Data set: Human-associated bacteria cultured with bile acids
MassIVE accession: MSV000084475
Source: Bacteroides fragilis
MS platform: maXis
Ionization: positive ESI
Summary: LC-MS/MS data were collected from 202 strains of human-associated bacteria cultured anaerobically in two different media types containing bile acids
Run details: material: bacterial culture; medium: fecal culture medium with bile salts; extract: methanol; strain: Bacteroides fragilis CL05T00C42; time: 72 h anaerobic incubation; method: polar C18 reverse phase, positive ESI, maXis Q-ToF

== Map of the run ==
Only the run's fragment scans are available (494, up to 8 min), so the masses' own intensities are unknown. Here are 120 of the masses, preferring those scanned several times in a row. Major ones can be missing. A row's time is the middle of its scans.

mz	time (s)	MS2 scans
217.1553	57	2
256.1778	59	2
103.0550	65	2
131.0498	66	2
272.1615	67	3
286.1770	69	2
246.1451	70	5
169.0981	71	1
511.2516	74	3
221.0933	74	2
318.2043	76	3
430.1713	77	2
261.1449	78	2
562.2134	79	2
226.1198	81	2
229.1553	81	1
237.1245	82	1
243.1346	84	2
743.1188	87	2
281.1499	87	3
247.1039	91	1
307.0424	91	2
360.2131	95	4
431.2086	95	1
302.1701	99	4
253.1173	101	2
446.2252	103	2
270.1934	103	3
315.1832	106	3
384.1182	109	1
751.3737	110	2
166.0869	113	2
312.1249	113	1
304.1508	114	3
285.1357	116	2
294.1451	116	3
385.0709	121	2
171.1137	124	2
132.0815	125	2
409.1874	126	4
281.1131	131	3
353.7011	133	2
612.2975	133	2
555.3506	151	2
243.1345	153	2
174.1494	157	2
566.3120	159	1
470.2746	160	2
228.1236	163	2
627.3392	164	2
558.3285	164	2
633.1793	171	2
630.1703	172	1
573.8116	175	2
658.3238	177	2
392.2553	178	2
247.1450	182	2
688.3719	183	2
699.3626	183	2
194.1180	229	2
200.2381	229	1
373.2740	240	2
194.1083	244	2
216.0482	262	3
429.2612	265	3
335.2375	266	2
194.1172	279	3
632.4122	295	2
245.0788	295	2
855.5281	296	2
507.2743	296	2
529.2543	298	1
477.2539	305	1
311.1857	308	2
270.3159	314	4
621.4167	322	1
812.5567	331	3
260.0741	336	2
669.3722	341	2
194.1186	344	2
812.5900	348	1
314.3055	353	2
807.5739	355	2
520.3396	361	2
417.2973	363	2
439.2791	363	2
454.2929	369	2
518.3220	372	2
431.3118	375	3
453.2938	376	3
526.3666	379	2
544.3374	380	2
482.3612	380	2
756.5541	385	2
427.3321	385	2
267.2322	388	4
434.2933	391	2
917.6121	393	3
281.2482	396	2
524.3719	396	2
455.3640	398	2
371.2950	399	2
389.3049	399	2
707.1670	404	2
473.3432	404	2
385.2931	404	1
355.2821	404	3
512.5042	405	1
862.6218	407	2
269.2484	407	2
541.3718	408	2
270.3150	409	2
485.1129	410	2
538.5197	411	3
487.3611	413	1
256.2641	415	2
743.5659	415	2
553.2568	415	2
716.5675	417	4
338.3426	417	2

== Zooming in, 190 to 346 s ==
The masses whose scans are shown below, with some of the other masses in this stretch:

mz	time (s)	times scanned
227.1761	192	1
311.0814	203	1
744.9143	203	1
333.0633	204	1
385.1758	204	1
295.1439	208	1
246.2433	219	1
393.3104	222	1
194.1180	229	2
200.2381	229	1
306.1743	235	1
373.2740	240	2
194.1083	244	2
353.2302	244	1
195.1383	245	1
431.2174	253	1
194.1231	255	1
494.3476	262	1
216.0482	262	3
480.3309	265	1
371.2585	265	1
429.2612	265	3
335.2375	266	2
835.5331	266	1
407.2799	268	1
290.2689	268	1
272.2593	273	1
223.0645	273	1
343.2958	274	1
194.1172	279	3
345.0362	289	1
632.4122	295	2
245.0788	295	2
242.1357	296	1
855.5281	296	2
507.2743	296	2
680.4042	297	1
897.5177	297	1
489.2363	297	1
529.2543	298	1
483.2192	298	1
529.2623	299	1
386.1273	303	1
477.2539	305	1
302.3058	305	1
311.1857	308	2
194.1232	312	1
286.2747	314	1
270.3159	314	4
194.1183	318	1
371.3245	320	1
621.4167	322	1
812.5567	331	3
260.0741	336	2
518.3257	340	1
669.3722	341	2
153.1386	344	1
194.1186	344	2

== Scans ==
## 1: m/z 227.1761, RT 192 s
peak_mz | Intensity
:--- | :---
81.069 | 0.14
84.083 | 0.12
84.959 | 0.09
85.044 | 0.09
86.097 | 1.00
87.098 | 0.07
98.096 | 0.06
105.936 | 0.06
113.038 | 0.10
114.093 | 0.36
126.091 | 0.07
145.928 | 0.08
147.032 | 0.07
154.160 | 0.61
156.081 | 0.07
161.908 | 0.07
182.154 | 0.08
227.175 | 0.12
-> Ion formula C12H23N2O2+; adduct and structure open. (p = 0.94). Class: Carboxylic acids and derivatives.
Assigned peaks:
81.069: C6H9+
86.097: C5H12N+
98.096: C6H12N+
114.093: C6H12NO+
154.160: C10H20N+ loss of C2H3NO2
182.154: C11H20NO+ loss of CH3NO
227.175: C12H23N2O2+ (precursor)

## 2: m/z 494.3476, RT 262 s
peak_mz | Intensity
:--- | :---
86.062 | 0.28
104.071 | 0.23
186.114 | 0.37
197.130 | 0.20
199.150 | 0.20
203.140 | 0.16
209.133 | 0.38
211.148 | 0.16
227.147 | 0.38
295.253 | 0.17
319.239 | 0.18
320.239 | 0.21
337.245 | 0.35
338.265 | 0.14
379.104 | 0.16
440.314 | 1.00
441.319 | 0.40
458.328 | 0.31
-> Likely formula C28H47NO6 ([M+H]+, ion C28H48NO6+).

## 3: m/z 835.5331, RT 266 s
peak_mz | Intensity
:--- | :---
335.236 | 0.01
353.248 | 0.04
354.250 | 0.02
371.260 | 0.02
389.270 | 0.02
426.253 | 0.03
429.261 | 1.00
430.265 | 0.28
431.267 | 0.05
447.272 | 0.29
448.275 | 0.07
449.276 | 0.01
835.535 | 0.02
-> Ion formula C48H76NaO10+; adduct and structure open. (p = 0.97) Class: Steroids and steroid derivatives.

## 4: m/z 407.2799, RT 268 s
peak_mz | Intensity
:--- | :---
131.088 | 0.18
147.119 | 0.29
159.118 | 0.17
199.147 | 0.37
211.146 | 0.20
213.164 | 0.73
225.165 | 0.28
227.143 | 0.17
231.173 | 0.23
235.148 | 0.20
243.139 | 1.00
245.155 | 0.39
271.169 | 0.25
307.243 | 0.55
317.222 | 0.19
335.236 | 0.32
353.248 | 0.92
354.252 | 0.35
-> Ion formula C24H39O5+; adduct and structure open. This scan alone may not settle the call.

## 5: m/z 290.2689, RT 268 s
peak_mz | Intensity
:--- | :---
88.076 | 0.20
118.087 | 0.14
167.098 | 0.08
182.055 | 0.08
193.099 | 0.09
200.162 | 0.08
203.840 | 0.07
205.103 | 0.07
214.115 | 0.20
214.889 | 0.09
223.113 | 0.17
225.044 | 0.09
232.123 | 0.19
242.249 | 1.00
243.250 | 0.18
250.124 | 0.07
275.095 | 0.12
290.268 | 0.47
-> Ion formula probably C16H36NO3+. (p = 0.84).
Assigned peaks:
88.076: C4H10NO+
118.087: C5H12NO2+
242.249: C15H32NO+ loss of CH4O2
290.268: C16H36NO3+ (precursor)

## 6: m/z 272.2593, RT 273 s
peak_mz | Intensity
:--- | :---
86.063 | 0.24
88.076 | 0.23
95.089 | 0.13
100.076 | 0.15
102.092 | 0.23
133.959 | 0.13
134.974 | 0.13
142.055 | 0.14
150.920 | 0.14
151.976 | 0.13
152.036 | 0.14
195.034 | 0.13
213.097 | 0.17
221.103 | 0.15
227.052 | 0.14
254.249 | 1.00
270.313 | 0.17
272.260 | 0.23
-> Ion formula C16H34NO2+; adduct and structure open. Much of the strong signal is not assigned to this ion.

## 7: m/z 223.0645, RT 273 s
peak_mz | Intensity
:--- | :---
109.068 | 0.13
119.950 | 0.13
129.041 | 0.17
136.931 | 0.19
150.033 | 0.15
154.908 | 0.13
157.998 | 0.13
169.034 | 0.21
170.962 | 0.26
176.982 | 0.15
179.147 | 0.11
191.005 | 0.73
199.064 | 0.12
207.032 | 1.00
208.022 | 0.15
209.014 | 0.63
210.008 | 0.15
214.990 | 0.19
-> Ion formula probably C9H19S3+. This scan alone may not settle the call. Much of the strong signal is not assigned to this ion.

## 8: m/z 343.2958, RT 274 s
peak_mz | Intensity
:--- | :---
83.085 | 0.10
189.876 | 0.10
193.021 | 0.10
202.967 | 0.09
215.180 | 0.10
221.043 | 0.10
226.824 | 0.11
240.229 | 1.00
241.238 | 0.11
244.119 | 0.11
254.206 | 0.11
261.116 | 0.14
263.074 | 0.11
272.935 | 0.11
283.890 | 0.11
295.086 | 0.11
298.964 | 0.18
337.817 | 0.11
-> Ion formula probably C19H39N2O3+. Much of the strong signal is not assigned to this ion.

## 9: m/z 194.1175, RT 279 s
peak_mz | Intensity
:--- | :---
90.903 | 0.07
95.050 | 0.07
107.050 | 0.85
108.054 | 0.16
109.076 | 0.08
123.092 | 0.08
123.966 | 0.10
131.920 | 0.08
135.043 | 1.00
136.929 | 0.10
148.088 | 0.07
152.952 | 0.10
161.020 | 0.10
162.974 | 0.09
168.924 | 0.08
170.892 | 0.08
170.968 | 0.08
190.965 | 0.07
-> Ion formula C11H16NO2+; adduct and structure open. This scan alone may not settle the call.

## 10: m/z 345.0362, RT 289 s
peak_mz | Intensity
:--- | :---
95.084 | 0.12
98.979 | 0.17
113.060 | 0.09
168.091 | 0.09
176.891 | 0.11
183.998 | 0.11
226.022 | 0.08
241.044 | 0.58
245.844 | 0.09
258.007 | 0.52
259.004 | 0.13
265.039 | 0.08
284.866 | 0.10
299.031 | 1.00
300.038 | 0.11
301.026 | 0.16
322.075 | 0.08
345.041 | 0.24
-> Likely formula C16H12N2O3S2 ([M+H]+, ion C16H13N2O3S2+). This scan alone may not settle the call. (p = 0.74).
Assigned peaks:
98.979: C3HNOS+•
241.044: C13H9N2OS+
299.031: C15H11N2OS2+ loss of CH2O2
345.041: C16H13N2O3S2+ (precursor)

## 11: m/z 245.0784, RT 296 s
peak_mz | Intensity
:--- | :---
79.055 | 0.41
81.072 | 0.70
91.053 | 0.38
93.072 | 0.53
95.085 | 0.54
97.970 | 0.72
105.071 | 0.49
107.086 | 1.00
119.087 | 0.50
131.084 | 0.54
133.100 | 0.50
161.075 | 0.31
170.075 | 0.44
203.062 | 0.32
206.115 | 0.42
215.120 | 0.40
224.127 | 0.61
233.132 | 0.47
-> Ion formula probably C12H14NaO4+. Much of the strong signal is not assigned to this ion.

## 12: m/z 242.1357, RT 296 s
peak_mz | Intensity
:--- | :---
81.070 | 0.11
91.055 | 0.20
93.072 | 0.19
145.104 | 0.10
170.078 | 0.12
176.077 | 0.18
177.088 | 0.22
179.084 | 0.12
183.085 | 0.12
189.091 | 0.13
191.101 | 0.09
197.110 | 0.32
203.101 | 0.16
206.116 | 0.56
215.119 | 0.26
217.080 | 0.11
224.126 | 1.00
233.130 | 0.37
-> Precursor loses H2O to 224.126, 2 H2O to 206.116.

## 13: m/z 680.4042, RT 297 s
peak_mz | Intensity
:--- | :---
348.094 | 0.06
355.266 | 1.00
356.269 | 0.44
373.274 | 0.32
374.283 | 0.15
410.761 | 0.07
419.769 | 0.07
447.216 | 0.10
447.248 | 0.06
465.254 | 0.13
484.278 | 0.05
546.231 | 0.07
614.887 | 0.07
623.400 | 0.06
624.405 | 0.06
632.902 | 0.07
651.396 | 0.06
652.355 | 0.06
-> Ion formula probably C36H58NO11+. This scan alone may not settle the call. (p = 0.70).
Assigned peaks:
348.094: C13H18NO10+
355.266: C24H35O2+
373.274: C24H37O3+
374.283: C24H38O3+•
484.278: C21H42NO11+

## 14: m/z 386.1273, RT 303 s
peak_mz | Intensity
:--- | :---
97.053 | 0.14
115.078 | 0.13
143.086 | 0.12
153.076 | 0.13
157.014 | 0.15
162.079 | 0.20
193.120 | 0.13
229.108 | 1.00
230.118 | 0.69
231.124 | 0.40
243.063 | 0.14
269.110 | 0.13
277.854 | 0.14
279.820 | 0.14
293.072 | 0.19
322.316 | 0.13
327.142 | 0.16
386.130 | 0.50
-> Ion formula C18H20N5O3S+; adduct and structure open. This scan alone may not settle the call.

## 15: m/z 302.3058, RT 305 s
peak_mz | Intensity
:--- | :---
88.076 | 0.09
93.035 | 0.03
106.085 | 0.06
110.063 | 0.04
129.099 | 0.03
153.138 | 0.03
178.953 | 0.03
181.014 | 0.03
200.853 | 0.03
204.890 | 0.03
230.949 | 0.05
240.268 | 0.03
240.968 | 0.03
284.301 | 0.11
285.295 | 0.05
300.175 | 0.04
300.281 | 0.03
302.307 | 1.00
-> Ion formula probably C18H40NO2+.

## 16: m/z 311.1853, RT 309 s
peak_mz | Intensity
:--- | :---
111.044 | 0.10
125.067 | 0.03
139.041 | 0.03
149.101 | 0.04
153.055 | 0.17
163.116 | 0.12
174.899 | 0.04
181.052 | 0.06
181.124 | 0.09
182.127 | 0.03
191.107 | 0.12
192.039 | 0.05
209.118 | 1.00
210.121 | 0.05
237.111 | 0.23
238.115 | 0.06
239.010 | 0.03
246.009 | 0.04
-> Ion formula probably C17H27O5+. This scan alone may not settle the call. (p = 0.81).
Assigned peaks:
111.044: C6H7O2+
153.055: C8H9O3+
181.124: C11H17O2+
191.107: C12H15O2+
209.118: C12H17O3+
Candidates for C17H26O5 [M+H]+, with the chance of each:
COCCCOc1cc(CC(C(=O)O)C(C)C)ccc1OC (12%)
something else (88%)

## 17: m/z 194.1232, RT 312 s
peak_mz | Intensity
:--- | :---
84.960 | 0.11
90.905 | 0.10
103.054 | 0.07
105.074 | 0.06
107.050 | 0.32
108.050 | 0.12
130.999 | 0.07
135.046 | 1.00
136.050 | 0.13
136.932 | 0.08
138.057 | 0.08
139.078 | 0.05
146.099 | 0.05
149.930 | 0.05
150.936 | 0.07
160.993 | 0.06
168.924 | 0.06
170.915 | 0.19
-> Not annotated.

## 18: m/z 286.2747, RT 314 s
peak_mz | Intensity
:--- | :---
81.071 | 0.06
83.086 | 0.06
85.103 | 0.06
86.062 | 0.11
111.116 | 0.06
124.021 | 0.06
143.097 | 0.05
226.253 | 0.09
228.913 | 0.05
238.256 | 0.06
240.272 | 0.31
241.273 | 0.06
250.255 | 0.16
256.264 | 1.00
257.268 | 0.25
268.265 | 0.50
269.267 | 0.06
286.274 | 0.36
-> Ion formula C17H36NO2+; adduct and structure open. This scan alone may not settle the call. (p = 0.97).
Assigned peaks:
81.071: C6H9+
83.086: C6H11+
111.116: C8H15+
226.253: C15H32N+ loss of C2H4O2
250.255: C17H32N+ loss of 2 H2O
256.264: C16H34NO+ loss of CH2O
268.265: C17H34NO+ loss of H2O
286.274: C17H36NO2+ (precursor)

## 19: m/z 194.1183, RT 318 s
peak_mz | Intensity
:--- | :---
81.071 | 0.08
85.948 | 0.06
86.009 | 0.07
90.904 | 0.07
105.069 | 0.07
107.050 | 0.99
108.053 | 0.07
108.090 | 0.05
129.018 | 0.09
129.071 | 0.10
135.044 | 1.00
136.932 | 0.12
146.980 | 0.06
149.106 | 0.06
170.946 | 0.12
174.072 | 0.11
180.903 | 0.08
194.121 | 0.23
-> Ion formula C11H16NO2+; adduct and structure open. This scan alone may not settle the call. (p = 0.96).
Assigned peaks:
81.071: C6H9+
105.069: C8H9+ loss of C3H7NO2
107.050: C7H7O+ loss of C4H9NO
129.071: C10H9+
135.044: C8H7O2+ loss of C3H9N

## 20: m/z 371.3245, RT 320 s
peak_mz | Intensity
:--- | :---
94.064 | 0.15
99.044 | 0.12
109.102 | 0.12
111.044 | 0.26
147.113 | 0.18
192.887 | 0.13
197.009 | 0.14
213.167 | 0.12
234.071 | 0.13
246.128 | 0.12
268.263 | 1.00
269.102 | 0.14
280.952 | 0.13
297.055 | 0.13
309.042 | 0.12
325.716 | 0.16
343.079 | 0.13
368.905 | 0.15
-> Ion formula probably C21H43N2O3+. This scan alone may not settle the call. Much of the strong signal is not assigned to this ion.

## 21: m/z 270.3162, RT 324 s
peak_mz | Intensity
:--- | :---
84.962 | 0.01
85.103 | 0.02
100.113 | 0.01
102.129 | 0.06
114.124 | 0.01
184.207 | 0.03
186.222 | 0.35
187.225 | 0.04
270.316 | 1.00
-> Ion formula C18H40N+; adduct and structure open. (p = 1.00). Class: Organonitrogen compounds.
Assigned peaks:
102.129: C6H16N+
184.207: C12H26N+ loss of C6H14
186.222: C12H28N+ loss of C6H12
270.316: C18H40N+ (precursor)

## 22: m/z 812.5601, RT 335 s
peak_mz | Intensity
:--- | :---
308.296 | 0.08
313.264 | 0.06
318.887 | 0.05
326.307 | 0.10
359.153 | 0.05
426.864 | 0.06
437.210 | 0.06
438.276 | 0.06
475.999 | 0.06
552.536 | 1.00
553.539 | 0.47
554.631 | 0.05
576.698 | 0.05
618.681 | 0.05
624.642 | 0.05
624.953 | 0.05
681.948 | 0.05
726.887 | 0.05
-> A weak lead: SHexCer 35:0;O3, C41H81NO12S, [M+H]+. This scan alone may not settle the call. (p = 0.66).
Assigned peaks:
308.296: C20H38NO+
326.307: C20H40NO2+
552.536: C35H70NO3+

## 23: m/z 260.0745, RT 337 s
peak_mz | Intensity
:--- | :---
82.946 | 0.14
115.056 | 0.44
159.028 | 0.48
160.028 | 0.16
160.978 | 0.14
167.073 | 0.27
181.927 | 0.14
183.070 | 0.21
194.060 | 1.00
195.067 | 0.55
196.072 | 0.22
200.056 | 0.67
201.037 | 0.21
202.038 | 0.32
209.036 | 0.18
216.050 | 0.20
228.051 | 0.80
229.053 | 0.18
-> Ion formula probably C14H14NO2S+. This scan alone may not settle the call. Much of the strong signal is not assigned to this ion.

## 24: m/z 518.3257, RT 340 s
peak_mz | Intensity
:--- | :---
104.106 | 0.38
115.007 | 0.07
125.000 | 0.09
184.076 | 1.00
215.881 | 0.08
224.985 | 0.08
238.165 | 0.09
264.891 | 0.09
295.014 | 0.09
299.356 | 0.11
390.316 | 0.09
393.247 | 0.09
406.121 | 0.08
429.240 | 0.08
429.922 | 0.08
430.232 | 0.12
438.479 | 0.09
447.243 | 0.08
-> Lipid: LPC 18:3 (C26H48NO7P, [M+H]+).
Assigned peaks:
125.000: C2H6O4P+
390.316: C21H45NO3P+
429.240: C22H38O6P+ loss of C4H11NO

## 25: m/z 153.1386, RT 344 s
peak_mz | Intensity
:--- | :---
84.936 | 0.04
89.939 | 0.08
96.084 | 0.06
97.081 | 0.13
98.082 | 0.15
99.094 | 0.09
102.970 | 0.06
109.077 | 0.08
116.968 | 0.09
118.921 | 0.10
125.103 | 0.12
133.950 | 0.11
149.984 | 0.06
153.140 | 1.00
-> Ion formula probably C9H17N2+.

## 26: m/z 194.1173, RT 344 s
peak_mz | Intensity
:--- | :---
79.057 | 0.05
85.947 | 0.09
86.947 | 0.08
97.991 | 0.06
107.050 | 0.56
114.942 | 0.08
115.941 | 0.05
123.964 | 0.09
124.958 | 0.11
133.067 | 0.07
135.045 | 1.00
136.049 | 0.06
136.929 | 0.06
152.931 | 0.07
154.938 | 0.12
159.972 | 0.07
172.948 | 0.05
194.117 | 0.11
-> Ion formula C11H16NO2+; adduct and structure open. This scan alone may not settle the call. (p = 0.98).
Assigned peaks:
107.050: C7H7O+ loss of C4H9NO
135.045: C8H7O2+ loss of C3H9N
194.117: C11H16NO2+ (precursor)
Candidates for C11H16NO2 [M]+, with the chance of each:
(4-carboxyphenyl)methyl-trimethylazanium, C[N+](C)(C)Cc1ccc(C(=O)O)cc1 (24%)
something else (76%)

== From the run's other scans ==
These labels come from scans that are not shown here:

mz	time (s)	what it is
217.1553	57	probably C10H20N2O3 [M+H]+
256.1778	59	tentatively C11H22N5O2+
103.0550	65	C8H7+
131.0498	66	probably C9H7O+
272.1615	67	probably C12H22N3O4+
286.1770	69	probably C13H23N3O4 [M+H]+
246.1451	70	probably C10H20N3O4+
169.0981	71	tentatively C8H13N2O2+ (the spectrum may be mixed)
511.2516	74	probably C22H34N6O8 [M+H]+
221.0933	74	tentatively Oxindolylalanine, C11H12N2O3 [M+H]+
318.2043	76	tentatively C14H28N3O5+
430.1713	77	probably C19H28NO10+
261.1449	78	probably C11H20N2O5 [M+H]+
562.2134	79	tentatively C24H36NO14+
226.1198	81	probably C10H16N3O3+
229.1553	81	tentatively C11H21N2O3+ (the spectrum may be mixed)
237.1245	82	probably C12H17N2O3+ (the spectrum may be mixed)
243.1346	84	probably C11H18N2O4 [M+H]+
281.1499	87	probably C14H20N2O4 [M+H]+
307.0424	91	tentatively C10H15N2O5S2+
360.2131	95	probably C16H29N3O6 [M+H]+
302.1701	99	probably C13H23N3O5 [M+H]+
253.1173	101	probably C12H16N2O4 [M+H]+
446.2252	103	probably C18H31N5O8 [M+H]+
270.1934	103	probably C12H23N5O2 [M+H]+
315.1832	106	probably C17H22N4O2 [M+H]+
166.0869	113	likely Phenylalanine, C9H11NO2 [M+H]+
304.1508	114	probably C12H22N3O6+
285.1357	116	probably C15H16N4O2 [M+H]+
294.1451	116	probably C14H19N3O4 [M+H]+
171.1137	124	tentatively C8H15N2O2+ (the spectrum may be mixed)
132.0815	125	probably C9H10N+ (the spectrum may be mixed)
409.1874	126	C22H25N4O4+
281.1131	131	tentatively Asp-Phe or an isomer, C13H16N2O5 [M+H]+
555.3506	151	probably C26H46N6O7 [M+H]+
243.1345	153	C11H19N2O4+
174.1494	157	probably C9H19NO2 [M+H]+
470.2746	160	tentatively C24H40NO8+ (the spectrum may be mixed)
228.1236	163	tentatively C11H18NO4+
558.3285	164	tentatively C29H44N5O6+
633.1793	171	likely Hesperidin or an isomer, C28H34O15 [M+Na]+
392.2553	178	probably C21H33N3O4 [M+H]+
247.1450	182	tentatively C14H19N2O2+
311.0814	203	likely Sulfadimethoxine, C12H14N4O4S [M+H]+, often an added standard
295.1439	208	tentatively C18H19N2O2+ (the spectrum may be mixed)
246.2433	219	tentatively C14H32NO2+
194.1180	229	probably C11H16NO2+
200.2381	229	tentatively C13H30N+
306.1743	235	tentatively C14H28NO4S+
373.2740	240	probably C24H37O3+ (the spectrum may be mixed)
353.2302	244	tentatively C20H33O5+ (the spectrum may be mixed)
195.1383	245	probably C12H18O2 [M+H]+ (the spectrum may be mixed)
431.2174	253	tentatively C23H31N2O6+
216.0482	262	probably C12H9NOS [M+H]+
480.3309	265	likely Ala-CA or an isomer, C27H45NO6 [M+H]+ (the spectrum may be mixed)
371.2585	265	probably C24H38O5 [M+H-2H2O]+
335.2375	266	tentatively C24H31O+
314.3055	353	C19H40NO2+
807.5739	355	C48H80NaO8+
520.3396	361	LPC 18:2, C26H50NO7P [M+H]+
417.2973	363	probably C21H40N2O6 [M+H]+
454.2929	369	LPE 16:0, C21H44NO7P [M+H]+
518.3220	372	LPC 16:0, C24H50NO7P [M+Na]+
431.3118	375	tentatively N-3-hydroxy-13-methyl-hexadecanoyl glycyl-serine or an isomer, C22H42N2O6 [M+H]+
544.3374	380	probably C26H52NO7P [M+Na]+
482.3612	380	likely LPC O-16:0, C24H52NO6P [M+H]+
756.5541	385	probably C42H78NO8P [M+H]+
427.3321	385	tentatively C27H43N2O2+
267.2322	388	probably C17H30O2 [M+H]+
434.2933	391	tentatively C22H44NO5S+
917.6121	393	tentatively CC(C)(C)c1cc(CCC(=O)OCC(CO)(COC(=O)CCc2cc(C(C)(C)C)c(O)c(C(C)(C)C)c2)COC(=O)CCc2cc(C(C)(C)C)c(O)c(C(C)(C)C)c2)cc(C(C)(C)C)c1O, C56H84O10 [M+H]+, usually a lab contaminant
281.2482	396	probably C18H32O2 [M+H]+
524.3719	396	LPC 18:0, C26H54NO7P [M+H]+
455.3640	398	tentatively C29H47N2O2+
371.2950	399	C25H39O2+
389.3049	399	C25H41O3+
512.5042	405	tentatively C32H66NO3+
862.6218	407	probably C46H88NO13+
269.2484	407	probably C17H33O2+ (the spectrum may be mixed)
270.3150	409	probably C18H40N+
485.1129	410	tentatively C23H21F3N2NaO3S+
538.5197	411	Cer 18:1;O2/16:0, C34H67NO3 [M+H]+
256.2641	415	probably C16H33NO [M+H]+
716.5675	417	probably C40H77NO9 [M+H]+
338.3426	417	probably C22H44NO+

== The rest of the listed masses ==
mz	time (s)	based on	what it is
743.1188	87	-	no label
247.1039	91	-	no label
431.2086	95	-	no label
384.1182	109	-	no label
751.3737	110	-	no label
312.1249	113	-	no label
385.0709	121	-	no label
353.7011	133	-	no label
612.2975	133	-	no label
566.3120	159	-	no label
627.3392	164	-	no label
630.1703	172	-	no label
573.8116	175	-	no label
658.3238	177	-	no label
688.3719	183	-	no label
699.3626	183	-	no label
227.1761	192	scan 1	C12H23N2O2+
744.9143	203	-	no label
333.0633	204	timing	probably [M+Na]+ of the molecule that gives 311.0814 (likely Sulfadimethoxine), often an added standard
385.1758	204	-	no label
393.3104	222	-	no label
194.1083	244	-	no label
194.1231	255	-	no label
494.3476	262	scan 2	probably C28H47NO6 [M+H]+
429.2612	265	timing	probably [M+Na]+ of the molecule that gives 371.2585 (C24H38O5)
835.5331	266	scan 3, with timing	probably [2M+Na]+ of the molecule that gives 371.2585 (C24H38O5)
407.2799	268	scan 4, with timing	probably [M+H]+ of the molecule that gives 371.2585 (C24H38O5)
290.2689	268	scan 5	tentatively C16H36NO3+
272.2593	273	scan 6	probably C16H34NO2+ (the spectrum may be mixed)
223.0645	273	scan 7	tentatively C9H19S3+ (the spectrum may be mixed)
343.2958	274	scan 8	tentatively C19H39N2O3+ (the spectrum may be mixed)
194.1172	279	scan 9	probably C11H16NO2+
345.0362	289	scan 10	probably C16H12N2O3S2 [M+H]+
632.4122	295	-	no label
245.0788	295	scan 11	tentatively C12H14NaO4+ (the spectrum may be mixed)
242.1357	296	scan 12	no label
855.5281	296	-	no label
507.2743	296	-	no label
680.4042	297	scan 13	tentatively C36H58NO11+
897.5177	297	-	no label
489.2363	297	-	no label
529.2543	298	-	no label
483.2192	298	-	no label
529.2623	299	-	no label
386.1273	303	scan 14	probably C18H20N5O3S+
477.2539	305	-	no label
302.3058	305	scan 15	tentatively C18H40NO2+
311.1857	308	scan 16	tentatively C17H27O5+
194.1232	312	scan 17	no label
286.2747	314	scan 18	probably C17H36NO2+
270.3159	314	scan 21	C18H40N+
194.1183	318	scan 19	probably C11H16NO2+
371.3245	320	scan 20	tentatively C21H43N2O3+ (the spectrum may be mixed)
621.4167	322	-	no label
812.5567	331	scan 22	tentatively SHexCer 35:0;O3, C41H81NO12S [M+H]+
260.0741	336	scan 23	tentatively C14H14NO2S+ (the spectrum may be mixed)
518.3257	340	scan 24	LPC 18:3, C26H48NO7P [M+H]+
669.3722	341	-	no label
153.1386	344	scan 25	tentatively C9H17N2+
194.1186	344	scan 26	probably C11H16NO2+
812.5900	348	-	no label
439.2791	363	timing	probably [M+Na]+ of the molecule that gives 417.2973 (C21H40N2O6)
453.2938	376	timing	probably [M+Na]+ of the molecule that gives 431.3118 (C22H42N2O6)
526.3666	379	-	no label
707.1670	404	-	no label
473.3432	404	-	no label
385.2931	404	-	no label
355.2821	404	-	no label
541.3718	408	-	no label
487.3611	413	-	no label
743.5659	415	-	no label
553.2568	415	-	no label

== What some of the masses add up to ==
- At 203 s, 2 masses probably come from one molecule, likely Sulfadimethoxine (C12H14N4O4S), often an added standard: 311.0814 [M+H]+ and 333.0633 [M+Na]+.
- At 265 s, 4 masses probably come from one molecule, C24H38O5: 371.2585 [M+H-2H2O]+, 407.2799 [M+H]+, 429.2612 [M+Na]+ and 835.5331 [2M+Na]+.
- At 363 s, 2 masses probably come from one molecule, C21H40N2O6: 417.2973 [M+H]+ and 439.2791 [M+Na]+.
- At 375 s, 2 masses probably come from one molecule, tentatively N-3-hydroxy-13-methyl-hexadecanoyl glycyl-serine or an isomer (C22H42N2O6): 431.3118 [M+H]+ and 453.2938 [M+Na]+.